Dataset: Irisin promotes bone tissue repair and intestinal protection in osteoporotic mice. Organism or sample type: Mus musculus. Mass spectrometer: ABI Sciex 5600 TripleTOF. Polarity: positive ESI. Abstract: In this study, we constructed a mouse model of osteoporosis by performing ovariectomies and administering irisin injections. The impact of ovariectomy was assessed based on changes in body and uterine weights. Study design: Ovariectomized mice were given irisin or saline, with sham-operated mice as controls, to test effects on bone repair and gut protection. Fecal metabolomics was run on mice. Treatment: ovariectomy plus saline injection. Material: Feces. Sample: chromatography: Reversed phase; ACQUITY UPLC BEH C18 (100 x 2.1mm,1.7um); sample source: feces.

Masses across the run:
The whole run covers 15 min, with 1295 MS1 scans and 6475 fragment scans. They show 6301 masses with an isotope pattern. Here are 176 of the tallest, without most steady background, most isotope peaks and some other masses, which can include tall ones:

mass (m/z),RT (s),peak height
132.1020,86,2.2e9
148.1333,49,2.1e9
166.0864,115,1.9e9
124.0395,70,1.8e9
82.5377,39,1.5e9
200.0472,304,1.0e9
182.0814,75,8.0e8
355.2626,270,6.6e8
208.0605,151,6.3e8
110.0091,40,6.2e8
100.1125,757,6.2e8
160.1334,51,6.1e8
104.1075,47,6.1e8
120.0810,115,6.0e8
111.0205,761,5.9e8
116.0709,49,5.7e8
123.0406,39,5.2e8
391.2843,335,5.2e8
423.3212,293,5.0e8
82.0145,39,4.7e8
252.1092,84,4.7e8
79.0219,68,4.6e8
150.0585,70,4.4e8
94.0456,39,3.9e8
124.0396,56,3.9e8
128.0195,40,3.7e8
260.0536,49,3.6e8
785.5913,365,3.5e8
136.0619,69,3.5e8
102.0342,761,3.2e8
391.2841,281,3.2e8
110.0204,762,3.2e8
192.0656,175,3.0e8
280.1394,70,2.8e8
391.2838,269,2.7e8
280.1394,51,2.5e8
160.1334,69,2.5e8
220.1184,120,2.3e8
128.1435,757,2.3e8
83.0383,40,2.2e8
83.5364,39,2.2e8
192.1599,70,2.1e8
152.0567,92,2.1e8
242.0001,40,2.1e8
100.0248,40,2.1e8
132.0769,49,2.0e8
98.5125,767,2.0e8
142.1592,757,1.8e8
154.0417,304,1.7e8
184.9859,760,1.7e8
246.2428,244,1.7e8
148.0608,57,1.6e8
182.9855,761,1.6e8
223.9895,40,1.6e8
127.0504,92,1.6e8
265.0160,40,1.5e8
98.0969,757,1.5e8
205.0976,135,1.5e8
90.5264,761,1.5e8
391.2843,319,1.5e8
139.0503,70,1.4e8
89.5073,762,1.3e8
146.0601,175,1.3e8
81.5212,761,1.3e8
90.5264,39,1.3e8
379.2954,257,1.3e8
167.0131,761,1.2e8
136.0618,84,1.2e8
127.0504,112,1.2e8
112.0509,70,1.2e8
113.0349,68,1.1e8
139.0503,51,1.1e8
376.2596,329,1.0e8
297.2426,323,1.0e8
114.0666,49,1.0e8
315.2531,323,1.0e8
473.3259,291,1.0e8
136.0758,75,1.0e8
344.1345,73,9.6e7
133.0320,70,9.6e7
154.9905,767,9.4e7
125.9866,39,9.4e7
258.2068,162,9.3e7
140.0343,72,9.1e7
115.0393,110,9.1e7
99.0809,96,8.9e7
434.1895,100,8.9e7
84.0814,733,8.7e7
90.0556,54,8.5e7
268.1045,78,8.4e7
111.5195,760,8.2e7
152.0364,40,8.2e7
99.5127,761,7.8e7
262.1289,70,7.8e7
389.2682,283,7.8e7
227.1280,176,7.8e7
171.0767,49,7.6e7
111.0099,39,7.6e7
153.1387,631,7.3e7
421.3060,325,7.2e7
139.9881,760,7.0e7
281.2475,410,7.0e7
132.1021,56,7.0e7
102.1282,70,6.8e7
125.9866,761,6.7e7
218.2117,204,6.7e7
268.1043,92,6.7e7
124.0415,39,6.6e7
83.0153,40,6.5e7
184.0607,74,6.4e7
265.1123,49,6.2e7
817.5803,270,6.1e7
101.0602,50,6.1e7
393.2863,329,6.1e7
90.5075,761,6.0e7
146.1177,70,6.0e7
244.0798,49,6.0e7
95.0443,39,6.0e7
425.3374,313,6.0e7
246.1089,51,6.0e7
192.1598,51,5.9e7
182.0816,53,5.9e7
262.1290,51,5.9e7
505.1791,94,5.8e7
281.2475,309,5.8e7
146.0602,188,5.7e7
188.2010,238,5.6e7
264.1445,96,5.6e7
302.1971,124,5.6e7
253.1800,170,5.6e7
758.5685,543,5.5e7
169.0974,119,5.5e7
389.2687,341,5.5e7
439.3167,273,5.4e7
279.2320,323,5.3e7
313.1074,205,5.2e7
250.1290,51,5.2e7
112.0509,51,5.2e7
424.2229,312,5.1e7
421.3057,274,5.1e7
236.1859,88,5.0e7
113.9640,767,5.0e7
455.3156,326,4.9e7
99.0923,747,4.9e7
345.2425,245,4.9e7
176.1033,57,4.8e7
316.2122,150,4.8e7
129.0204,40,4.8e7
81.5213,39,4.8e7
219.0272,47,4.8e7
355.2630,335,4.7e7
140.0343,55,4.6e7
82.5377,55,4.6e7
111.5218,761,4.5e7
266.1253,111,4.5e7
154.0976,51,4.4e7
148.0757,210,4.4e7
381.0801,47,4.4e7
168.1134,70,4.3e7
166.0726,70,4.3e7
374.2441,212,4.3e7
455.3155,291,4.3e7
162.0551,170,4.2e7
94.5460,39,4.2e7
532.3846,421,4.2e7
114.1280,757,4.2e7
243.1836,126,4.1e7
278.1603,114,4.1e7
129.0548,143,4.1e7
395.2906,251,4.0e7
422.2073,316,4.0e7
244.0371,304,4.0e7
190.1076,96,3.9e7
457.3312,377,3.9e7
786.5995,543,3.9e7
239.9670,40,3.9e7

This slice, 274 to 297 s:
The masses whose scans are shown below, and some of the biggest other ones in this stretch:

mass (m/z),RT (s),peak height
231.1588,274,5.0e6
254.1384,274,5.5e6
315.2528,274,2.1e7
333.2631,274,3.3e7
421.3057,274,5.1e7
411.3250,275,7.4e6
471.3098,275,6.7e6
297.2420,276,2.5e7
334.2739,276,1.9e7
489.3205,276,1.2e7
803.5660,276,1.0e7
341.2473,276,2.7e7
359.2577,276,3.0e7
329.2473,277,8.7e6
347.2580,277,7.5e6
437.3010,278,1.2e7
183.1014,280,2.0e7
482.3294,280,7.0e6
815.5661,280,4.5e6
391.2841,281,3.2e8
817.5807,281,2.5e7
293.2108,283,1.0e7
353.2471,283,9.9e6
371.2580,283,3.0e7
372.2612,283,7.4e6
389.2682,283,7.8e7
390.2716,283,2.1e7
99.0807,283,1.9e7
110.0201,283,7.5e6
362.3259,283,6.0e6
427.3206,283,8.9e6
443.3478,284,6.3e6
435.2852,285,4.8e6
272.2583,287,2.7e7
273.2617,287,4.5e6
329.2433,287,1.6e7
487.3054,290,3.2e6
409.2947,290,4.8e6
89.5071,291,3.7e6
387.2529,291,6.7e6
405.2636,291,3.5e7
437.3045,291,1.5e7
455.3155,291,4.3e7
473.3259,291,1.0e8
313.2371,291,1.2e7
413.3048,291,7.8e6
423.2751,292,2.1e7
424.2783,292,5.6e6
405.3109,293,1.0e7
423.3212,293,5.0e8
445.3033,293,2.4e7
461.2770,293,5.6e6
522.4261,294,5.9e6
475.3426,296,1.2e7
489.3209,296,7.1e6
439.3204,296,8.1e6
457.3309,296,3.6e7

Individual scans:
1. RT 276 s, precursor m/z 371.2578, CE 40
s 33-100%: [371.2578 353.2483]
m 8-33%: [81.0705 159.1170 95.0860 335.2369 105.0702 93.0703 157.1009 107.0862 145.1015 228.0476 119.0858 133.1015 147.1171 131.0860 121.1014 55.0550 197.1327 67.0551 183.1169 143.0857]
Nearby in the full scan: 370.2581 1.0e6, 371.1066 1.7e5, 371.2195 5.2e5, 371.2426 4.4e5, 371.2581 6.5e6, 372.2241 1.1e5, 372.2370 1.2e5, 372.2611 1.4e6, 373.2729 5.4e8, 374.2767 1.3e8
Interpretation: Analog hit: Gitoxigenin | CC12CCC(O)CC1CCC1C2CCC2(C)C(C3=CC(=O)OC3)C(O)CC12O | [M+H-H2O]+ | delta -1.9793 | +CH2 -O. That gives C24H35O3+. Treat the relationship as a lead only.
Assigned peaks:
  67.0551: C5H7+
  81.0705: C6H9+
  93.0703: C7H9+
  95.0860: C7H11+
  105.0702: C8H9+
  107.0862: C8H11+
  119.0858: C9H11+
  121.1014: C9H13+
  131.0860: C10H11+
  133.1015: C10H13+
  143.0857: C11H11+
  145.1015: C11H13+
  147.1171: C11H15+
  157.1009: C12H13+
  159.1170: C12H15+
  183.1169: C14H15+
  197.1327: C15H17+
  335.2369: C24H31O+
  353.2483: C24H33O2+
  371.2578: C24H35O3+ precursor

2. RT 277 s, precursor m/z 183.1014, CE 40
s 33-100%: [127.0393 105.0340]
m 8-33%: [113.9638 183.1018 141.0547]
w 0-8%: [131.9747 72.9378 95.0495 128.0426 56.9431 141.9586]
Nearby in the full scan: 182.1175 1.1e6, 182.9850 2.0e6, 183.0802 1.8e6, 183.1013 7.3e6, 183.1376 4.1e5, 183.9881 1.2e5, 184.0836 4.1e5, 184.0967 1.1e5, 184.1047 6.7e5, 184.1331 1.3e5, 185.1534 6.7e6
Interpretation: Best ion formula, uncertain: C10H15O3+. Confidence 0.68.
Assigned peaks:
  95.0495: C6H7O+
  105.0340: C7H5O+
  127.0393: C6H7O3+
  141.0547: C7H9O3+
  183.1018: C10H15O3+ precursor

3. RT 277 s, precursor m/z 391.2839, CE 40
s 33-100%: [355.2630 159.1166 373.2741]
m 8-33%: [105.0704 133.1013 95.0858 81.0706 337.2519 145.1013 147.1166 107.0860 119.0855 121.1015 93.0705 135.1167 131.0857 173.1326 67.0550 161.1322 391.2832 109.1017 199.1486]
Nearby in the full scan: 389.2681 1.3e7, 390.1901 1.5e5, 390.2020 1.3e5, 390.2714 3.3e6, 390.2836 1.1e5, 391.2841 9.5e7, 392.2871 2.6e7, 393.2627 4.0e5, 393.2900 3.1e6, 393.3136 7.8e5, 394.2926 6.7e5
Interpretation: Ion C24H39O4+, likely [M+H]+ of C24H38O4; structure open. Confidence 0.80.
Assigned peaks:
  67.0550: C5H7+
  81.0706: C6H9+
  93.0705: C7H9+
  95.0858: C7H11+
  105.0704: C8H9+
  107.0860: C8H11+
  109.1017: C8H13+
  119.0855: C9H11+
  121.1015: C9H13+
  131.0857: C10H11+
  133.1013: C10H13+
  135.1167: C10H15+
  145.1013: C11H13+
  147.1166: C11H15+
  159.1166: C12H15+
  161.1322: C12H17+
  173.1326: C13H17+
  199.1486: C15H19+
  355.2630: C24H35O2+
  373.2741: C24H37O3+
  391.2832: C24H39O4+ precursor
Structure candidates for C24H38O4 [M+H]+, most likely first:
  CC(CCC(=O)O)C1CCC2C3CC(=O)C4CC(O)CCC4(C)C3CCC12C, p=0.09
  3beta,7beta-Dihydroxychol-5-en-24-oic Acid, CC(CCC(=O)O)C1CCC2C3C(O)C=C4CC(O)CCC4(C)C3CCC12C, p=0.05
  not listed, p=0.86

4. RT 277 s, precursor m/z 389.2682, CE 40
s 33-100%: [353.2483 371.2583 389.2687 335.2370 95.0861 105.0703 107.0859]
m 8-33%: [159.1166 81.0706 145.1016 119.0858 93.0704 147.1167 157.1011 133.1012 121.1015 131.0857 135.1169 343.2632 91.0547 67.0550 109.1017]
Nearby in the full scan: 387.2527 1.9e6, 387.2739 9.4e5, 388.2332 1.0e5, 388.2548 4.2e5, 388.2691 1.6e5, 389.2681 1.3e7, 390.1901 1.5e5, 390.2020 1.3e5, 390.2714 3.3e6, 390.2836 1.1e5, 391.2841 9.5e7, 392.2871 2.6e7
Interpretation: The ion is C24H37O4+. Confidence 1.00. Likely class: Steroids and steroid derivatives.
Assigned peaks:
  67.0550: C5H7+
  81.0706: C6H9+
  91.0547: C7H7+
  93.0704: C7H9+
  95.0861: C7H11+
  105.0703: C8H9+
  107.0859: C8H11+
  109.1017: C8H13+
  119.0858: C9H11+
  121.1015: C9H13+
  131.0857: C10H11+
  133.1012: C10H13+
  135.1169: C10H15+
  145.1016: C11H13+
  147.1167: C11H15+
  157.1011: C12H13+
  159.1166: C12H15+
  335.2370: C24H31O+
  343.2632: C23H35O2+
  353.2483: C24H33O2+
  371.2583: C24H35O3+
  389.2687: C24H37O4+ precursor

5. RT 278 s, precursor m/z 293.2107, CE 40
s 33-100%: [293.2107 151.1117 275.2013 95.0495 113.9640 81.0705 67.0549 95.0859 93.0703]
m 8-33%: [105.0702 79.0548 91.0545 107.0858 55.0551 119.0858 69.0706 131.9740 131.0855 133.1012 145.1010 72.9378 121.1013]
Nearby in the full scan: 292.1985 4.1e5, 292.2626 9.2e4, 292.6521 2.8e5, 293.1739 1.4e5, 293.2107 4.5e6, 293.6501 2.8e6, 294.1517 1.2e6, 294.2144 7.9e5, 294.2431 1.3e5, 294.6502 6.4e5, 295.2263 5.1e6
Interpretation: The ion is C18H29O3+. Confidence 1.00.
Assigned peaks:
  55.0551: C4H7+
  67.0549: C5H7+
  69.0706: C5H9+
  79.0548: C6H7+
  81.0705: C6H9+
  91.0545: C7H7+
  93.0703: C7H9+
  95.0495: C6H7O+
  95.0859: C7H11+
  105.0702: C8H9+
  107.0858: C8H11+
  119.0858: C9H11+
  121.1013: C9H13+
  131.0855: C10H11+
  133.1012: C10H13+
  145.1010: C11H13+
  151.1117: C10H15O+
  275.2013: C18H27O2+
  293.2107: C18H29O3+ precursor

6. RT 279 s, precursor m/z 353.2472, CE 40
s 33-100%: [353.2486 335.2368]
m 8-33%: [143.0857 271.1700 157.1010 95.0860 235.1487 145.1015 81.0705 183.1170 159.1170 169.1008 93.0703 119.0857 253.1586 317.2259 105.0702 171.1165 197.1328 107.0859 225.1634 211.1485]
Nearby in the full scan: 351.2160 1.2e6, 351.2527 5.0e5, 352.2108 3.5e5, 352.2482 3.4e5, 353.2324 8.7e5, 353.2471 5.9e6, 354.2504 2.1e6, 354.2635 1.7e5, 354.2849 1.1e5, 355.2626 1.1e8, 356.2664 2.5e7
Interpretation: Appears at about the same time as scan 4, whose fragments include this mass, so it may be a piece broken off in the ion source. Going by this scan only: The ion is C24H33O2+. Confidence 0.99. Likely class: Steroids and steroid derivatives. Possibly formed in the source.
Assigned peaks:
  81.0705: C6H9+
  93.0703: C7H9+
  95.0860: C7H11+
  105.0702: C8H9+
  107.0859: C8H11+
  119.0857: C9H11+
  143.0857: C11H11+
  145.1015: C11H13+
  157.1010: C12H13+
  159.1170: C12H15+
  171.1165: C13H15+
  183.1170: C14H15+
  197.1328: C15H17+
  211.1485: C16H19+
  235.1487: C18H19+
  253.1586: C18H21O+
  271.1700: C18H23O2+
  335.2368: C24H31O+
  353.2486: C24H33O2+ precursor

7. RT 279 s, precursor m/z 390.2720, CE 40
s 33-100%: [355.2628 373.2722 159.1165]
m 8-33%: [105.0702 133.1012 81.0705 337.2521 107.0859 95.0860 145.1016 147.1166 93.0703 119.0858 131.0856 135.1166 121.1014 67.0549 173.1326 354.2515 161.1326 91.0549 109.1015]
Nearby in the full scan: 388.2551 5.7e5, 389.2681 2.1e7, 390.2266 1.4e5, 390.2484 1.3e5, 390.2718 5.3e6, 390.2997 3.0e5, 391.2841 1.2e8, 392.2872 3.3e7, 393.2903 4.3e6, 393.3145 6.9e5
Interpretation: The ion is C24H37O4+. What was isolated is the M+1 isotope of that ion. Confidence 0.97.

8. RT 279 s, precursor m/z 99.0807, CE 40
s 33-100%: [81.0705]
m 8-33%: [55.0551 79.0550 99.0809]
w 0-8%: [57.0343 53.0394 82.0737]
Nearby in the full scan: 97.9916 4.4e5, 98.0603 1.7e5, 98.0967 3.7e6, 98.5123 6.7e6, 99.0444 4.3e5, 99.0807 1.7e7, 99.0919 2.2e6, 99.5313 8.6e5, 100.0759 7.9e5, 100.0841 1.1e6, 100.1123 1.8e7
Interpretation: The ion is C6H11O+. Confidence 1.00.
Assigned peaks:
  55.0551: C4H7+
  57.0343: C3H5O+
  81.0705: C6H9+
  99.0809: C6H11O+ precursor

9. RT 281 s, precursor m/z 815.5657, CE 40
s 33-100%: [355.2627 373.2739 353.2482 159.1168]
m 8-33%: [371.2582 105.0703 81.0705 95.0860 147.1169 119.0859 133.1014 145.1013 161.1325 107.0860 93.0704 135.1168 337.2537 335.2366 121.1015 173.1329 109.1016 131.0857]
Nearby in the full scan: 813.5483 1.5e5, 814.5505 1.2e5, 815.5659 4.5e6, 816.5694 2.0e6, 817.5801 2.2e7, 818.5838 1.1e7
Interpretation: Fragments with one fitting formula: 173.1329 C13H17+, 161.1325 C12H17+, 159.1168 C12H15+, 147.1169 C11H15+, 145.1013 C11H13+, 135.1168 C10H15+, 133.1014 C10H13+, 131.0857 C10H11+, 121.1015 C9H13+, 119.0859 C9H11+, 109.1016 C8H13+, 107.0860 C8H11+, 105.0703 C8H9+, 95.0860 C7H11+, 93.0704 C7H9+, 81.0705 C6H9+. No formula scored well. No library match.

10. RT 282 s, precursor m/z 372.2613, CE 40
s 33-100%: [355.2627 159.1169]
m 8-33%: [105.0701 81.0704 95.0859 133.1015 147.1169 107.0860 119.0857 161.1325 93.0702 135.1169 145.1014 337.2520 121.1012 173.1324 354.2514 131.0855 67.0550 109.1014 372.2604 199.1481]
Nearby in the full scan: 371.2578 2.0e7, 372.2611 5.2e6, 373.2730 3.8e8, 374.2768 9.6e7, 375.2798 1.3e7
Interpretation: Best ion formula, uncertain: C24H35O3+. What was isolated is the M+1 isotope of that ion. Confidence 0.76.

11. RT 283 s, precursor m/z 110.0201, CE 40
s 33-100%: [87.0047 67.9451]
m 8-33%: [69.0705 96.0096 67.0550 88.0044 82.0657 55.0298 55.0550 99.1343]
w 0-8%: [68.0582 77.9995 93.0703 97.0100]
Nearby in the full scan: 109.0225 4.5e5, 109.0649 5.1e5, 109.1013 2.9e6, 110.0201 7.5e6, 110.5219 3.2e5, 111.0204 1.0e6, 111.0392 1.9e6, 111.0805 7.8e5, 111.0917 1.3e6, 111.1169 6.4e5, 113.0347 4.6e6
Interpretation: No formula scored well. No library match.

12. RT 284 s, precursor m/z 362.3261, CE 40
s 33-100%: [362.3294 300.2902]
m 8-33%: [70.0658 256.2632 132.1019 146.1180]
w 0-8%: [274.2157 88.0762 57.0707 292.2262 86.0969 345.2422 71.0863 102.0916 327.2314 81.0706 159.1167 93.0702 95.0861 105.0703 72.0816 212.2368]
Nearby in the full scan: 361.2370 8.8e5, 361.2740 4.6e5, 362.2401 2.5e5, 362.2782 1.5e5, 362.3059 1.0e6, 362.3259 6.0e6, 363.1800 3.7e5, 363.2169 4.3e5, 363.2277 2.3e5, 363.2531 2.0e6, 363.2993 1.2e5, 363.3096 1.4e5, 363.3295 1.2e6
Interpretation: [M+H]+ of C20H43NO4; a weak lead is CCCCCCCCCCCCN(CCOCCO)CCOCCO or something close to it. Confidence 0.60.
Assigned peaks:
  57.0707: C4H9+
  70.0658: C4H8N+
  71.0863: C5H11+
  72.0816: C4H10N+
  81.0706: C6H9+
  86.0969: C5H12N+
  88.0762: C4H10NO+
  93.0702: C7H9+
  95.0861: C7H11+
  102.0916: C5H12NO+
  105.0703: C8H9+
  132.1019: C6H14NO2+
  146.1180: C7H16NO2+
  159.1167: C12H15+
  300.2902: C18H38NO2+
  362.3294: C20H44NO4+ precursor

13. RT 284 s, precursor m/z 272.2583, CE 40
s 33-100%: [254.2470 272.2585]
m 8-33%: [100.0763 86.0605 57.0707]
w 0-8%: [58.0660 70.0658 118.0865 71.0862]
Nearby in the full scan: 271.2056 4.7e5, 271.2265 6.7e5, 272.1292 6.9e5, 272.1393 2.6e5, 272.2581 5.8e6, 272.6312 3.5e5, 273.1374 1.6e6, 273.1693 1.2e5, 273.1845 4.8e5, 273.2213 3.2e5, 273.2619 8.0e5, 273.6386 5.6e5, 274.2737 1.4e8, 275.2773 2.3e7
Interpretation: Ion C16H34NO2+, likely [M+H]+ of C16H33NO2; structure open.

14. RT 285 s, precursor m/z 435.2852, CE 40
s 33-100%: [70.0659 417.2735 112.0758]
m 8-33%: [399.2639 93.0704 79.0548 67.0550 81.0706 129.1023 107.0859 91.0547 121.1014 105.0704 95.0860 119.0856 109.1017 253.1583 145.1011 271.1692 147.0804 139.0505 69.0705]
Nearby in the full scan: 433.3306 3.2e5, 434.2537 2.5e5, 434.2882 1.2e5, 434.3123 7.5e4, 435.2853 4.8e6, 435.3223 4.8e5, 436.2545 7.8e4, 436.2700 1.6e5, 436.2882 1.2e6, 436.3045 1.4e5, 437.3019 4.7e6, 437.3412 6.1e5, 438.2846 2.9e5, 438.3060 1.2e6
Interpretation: Neutral losses: 2 H2O to 399.2639. Fragments with one fitting formula: 145.1011 C11H13+, 139.0505 C6H7N2O2+, 121.1014 C9H13+, 119.0856 C9H11+, 109.1017 C8H13+, 107.0859 C8H11+, 105.0704 C8H9+, 95.0860 C7H11+, 93.0704 C7H9+, 91.0547 C7H7+, 81.0706 C6H9+, 79.0548 C6H7+, 70.0659 C4H8N+, 69.0705 C5H9+, 67.0550 C5H7+. No formula scored well. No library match.

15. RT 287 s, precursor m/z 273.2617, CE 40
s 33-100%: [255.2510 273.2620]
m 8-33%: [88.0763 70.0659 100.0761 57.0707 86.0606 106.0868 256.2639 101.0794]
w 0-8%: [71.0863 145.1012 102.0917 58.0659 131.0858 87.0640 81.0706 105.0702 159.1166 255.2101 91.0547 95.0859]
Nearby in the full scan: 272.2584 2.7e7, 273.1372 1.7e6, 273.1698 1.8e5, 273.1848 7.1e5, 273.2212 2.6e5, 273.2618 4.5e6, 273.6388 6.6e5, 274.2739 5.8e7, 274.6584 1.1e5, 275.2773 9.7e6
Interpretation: The ion is C16H34NO2+. What was isolated is the M+1 isotope of that ion.

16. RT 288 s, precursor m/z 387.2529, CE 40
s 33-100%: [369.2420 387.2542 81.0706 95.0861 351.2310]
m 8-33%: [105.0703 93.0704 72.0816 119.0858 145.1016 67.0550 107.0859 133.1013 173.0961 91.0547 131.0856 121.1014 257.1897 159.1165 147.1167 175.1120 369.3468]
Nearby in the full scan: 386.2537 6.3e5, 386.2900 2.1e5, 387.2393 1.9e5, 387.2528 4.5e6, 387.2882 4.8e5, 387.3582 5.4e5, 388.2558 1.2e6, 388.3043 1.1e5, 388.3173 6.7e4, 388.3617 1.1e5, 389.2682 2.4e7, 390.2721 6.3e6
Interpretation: The ion is C24H35O4+. Confidence 1.00.
Assigned peaks:
  67.0550: C5H7+
  81.0706: C6H9+
  91.0547: C7H7+
  93.0704: C7H9+
  95.0861: C7H11+
  105.0703: C8H9+
  107.0859: C8H11+
  119.0858: C9H11+
  121.1014: C9H13+
  131.0856: C10H11+
  133.1013: C10H13+
  145.1016: C11H13+
  147.1167: C11H15+
  159.1165: C12H15+
  173.0961: C12H13O+
  175.1120: C12H15O+
  257.1897: C18H25O+
  387.2542: C24H35O4+ precursor

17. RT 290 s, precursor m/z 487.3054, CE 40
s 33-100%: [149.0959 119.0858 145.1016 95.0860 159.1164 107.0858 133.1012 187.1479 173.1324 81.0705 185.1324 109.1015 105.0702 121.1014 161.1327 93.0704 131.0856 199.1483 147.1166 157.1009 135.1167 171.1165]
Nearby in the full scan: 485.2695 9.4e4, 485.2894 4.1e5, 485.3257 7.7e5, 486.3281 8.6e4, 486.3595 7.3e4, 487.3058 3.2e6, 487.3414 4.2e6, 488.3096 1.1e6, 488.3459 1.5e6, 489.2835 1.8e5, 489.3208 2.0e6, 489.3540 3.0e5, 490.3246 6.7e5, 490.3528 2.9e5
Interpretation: Best ion formula, uncertain: C29H43O6+. This spectrum alone may not be enough to confirm it. Confidence 0.64. The spectrum may be mixed.
Assigned peaks:
  81.0705: C6H9+
  93.0704: C7H9+
  95.0860: C7H11+
  105.0702: C8H9+
  107.0858: C8H11+
  109.1015: C8H13+
  119.0858: C9H11+
  121.1014: C9H13+
  131.0856: C10H11+
  133.1012: C10H13+
  135.1167: C10H15+
  145.1016: C11H13+
  147.1166: C11H15+
  149.0959: C10H13O+
  157.1009: C12H13+
  161.1327: C12H17+
  171.1165: C13H15+
  173.1324: C13H17+
  185.1324: C14H17+
  187.1479: C14H19+
  199.1483: C15H19+

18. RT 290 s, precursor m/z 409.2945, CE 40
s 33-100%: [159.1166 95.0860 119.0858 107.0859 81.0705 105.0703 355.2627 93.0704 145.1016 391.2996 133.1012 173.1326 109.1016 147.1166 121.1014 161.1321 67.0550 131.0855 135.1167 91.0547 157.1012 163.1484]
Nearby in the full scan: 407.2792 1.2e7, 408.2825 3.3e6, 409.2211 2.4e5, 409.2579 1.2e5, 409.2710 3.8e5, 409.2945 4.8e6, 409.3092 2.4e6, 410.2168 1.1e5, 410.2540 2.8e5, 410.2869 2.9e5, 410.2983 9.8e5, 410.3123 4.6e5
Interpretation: [M+H]+ of C24H40O5; a weak lead is cholic acid, CC(CCC(=O)O)C1CCC2C3C(O)CC4CC(O)CCC4(C)C3CC(O)C12C or something close to it. This scan alone may not settle the call. Confidence 0.69.
Assigned peaks:
  67.0550: C5H7+
  81.0705: C6H9+
  91.0547: C7H7+
  93.0704: C7H9+
  95.0860: C7H11+
  105.0703: C8H9+
  107.0859: C8H11+
  109.1016: C8H13+
  119.0858: C9H11+
  121.1014: C9H13+
  131.0855: C10H11+
  133.1012: C10H13+
  135.1167: C10H15+
  145.1016: C11H13+
  147.1166: C11H15+
  157.1012: C12H13+
  159.1166: C12H15+
  161.1321: C12H17+
  163.1484: C12H19+
  173.1326: C13H17+

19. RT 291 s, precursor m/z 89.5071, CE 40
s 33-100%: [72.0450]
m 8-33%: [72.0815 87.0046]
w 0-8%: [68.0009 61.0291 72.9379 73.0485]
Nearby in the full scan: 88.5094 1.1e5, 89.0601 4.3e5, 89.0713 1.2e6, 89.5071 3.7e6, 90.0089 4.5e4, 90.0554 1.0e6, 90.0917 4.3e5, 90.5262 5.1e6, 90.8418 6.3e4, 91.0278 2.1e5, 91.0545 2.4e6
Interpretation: No formula scored well. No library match.

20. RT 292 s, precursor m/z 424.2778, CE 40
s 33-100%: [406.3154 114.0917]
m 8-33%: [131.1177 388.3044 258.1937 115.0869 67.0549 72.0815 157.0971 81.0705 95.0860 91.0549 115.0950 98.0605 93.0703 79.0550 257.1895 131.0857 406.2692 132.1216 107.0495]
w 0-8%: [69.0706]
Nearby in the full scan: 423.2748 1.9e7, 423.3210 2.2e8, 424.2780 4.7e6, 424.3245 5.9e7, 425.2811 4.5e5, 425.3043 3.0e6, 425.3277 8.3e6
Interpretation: Fragments with one fitting formula: 131.0857 C10H11+, 115.0869 C5H11N2O+, 114.0917 C6H12NO+, 107.0495 C7H7O+, 98.0605 C5H8NO+, 95.0860 C7H11+, 93.0703 C7H9+, 91.0549 C7H7+, 81.0705 C6H9+, 79.0550 C6H7+, 72.0815 C4H10N+, 69.0706 C5H9+, 67.0549 C5H7+. No formula scored well. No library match. The spectrum may be mixed.

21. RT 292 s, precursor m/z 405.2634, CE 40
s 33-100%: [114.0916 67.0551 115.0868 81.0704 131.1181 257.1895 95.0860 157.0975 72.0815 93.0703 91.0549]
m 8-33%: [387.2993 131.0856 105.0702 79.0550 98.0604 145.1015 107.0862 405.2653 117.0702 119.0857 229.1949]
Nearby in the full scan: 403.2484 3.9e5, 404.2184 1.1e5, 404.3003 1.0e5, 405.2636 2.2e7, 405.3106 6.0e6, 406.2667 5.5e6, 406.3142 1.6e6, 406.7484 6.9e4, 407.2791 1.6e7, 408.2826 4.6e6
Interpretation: Best ion formula, uncertain: C24H37O5+. Confidence 0.53.
Assigned peaks:
  67.0551: C5H7+
  79.0550: C6H7+
  81.0704: C6H9+
  91.0549: C7H7+
  93.0703: C7H9+
  95.0860: C7H11+
  105.0702: C8H9+
  107.0862: C8H11+
  117.0702: C9H9+
  119.0857: C9H11+
  131.0856: C10H11+
  145.1015: C11H13+
  229.1949: C17H25+
  405.2653: C24H37O5+ precursor

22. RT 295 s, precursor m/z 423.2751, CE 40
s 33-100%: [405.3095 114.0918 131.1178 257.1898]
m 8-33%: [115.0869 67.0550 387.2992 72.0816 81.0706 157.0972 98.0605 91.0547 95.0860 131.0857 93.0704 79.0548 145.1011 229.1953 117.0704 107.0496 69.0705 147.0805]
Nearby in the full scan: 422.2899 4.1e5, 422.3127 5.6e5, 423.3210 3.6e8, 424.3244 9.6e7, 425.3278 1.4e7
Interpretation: Best ion formula, uncertain: C24H39O6+. Another ion of the same compound would help confirm this. Some main peaks are unassigned, so the spectrum may be mixed. The spectrum may be mixed.

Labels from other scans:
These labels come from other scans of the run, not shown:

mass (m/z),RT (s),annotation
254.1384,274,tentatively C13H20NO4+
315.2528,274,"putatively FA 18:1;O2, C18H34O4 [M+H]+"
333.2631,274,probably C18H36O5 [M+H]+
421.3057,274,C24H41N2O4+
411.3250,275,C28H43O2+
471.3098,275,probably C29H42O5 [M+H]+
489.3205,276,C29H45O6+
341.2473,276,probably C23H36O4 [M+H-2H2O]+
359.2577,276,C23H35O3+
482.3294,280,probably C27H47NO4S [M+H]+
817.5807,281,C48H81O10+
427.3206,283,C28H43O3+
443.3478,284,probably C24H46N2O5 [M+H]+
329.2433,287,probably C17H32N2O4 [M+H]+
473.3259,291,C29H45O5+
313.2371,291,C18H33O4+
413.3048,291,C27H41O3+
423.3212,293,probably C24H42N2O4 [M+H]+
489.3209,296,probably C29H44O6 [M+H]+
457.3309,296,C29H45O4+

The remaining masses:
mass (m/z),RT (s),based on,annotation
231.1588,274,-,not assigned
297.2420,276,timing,probably [M+H-H2O]+ of the molecule that gives 315.2528 (putatively FA 18:1;O2)
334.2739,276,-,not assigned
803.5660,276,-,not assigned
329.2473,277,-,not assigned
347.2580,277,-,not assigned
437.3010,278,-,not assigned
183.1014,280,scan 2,tentatively C10H15O3+
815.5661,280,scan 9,not assigned
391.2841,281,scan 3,probably C24H38O4 [M+H]+
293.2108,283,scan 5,C18H29O3+
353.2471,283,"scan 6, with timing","C24H33O2+, probably an in-source fragment of the molecule that gives 389.2682 (C24H37O4+)"
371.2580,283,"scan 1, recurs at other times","C24H35O3+ (perhaps background, or a peak's tail)"
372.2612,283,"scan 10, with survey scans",probably an isotope peak of 371.2580
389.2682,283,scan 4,C24H37O4+
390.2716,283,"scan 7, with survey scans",probably an isotope peak of 389.2682
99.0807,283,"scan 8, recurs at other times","C6H11O+ (perhaps background, or a peak's tail)"
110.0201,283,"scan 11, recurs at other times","not assigned (perhaps background, or a peak's tail)"
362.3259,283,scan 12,"tentatively CCCCCCCCCCCCN(CCOCCO)CCOCCO or an isomer, C20H43NO4 [M+H]+, usually a lab contaminant"
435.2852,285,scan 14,not assigned
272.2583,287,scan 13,probably C16H33NO2 [M+H]+
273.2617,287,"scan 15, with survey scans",probably an isotope peak of 272.2583
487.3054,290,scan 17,tentatively C29H43O6+ (the spectrum may be mixed)
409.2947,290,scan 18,"tentatively cholic acid or an isomer, C24H40O5 [M+H]+"
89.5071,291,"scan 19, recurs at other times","not assigned (perhaps background, or a peak's tail)"
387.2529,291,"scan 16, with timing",probably [M+H-2H2O]+ of the molecule that gives 423.2751 (tentatively C24H38O6)
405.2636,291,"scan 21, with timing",probably [M+H-H2O]+ of the molecule that gives 423.2751 (tentatively C24H38O6)
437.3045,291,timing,probably [M+H-2H2O]+ of the molecule that gives 473.3259 (C29H44O5)
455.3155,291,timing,probably [M+H-H2O]+ of the molecule that gives 473.3259 (C29H44O5)
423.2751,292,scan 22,"tentatively C24H39O6+ (the spectrum may be mixed), which with 405.2636 and 387.2529 fits [M+H]+ of C24H38O6"
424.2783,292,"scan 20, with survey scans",probably an isotope peak of 423.2751
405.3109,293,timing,probably [M+H-H2O]+ of the molecule that gives 423.3212 (C24H42N2O4)
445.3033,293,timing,probably [M+Na]+ of the molecule that gives 423.3212 (C24H42N2O4)
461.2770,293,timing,probably [M+K]+ of the molecule that gives 423.3212 (C24H42N2O4)
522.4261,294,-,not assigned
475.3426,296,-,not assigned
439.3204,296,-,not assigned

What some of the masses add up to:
- At 274 s, 2 masses probably come from one molecule, putatively FA 18:1;O2 (C18H34O4): 315.2528 [M+H]+ and 297.2420 [M+H-H2O]+.
- At 291 s, 3 masses probably come from one molecule, C29H44O5: 473.3259 [M+H]+, 455.3155 [M+H-H2O]+ and 437.3045 [M+H-2H2O]+.
- At 292 s, 3 masses probably come from one molecule, C24H38O6: 423.2751 [M+H]+, 405.2636 [M+H-H2O]+ and 387.2529 [M+H-2H2O]+.
- At 293 s, 4 masses probably come from one molecule, C24H42N2O4: 423.3212 [M+H]+, 445.3033 [M+Na]+, 461.2770 [M+K]+ and 405.3109 [M+H-H2O]+.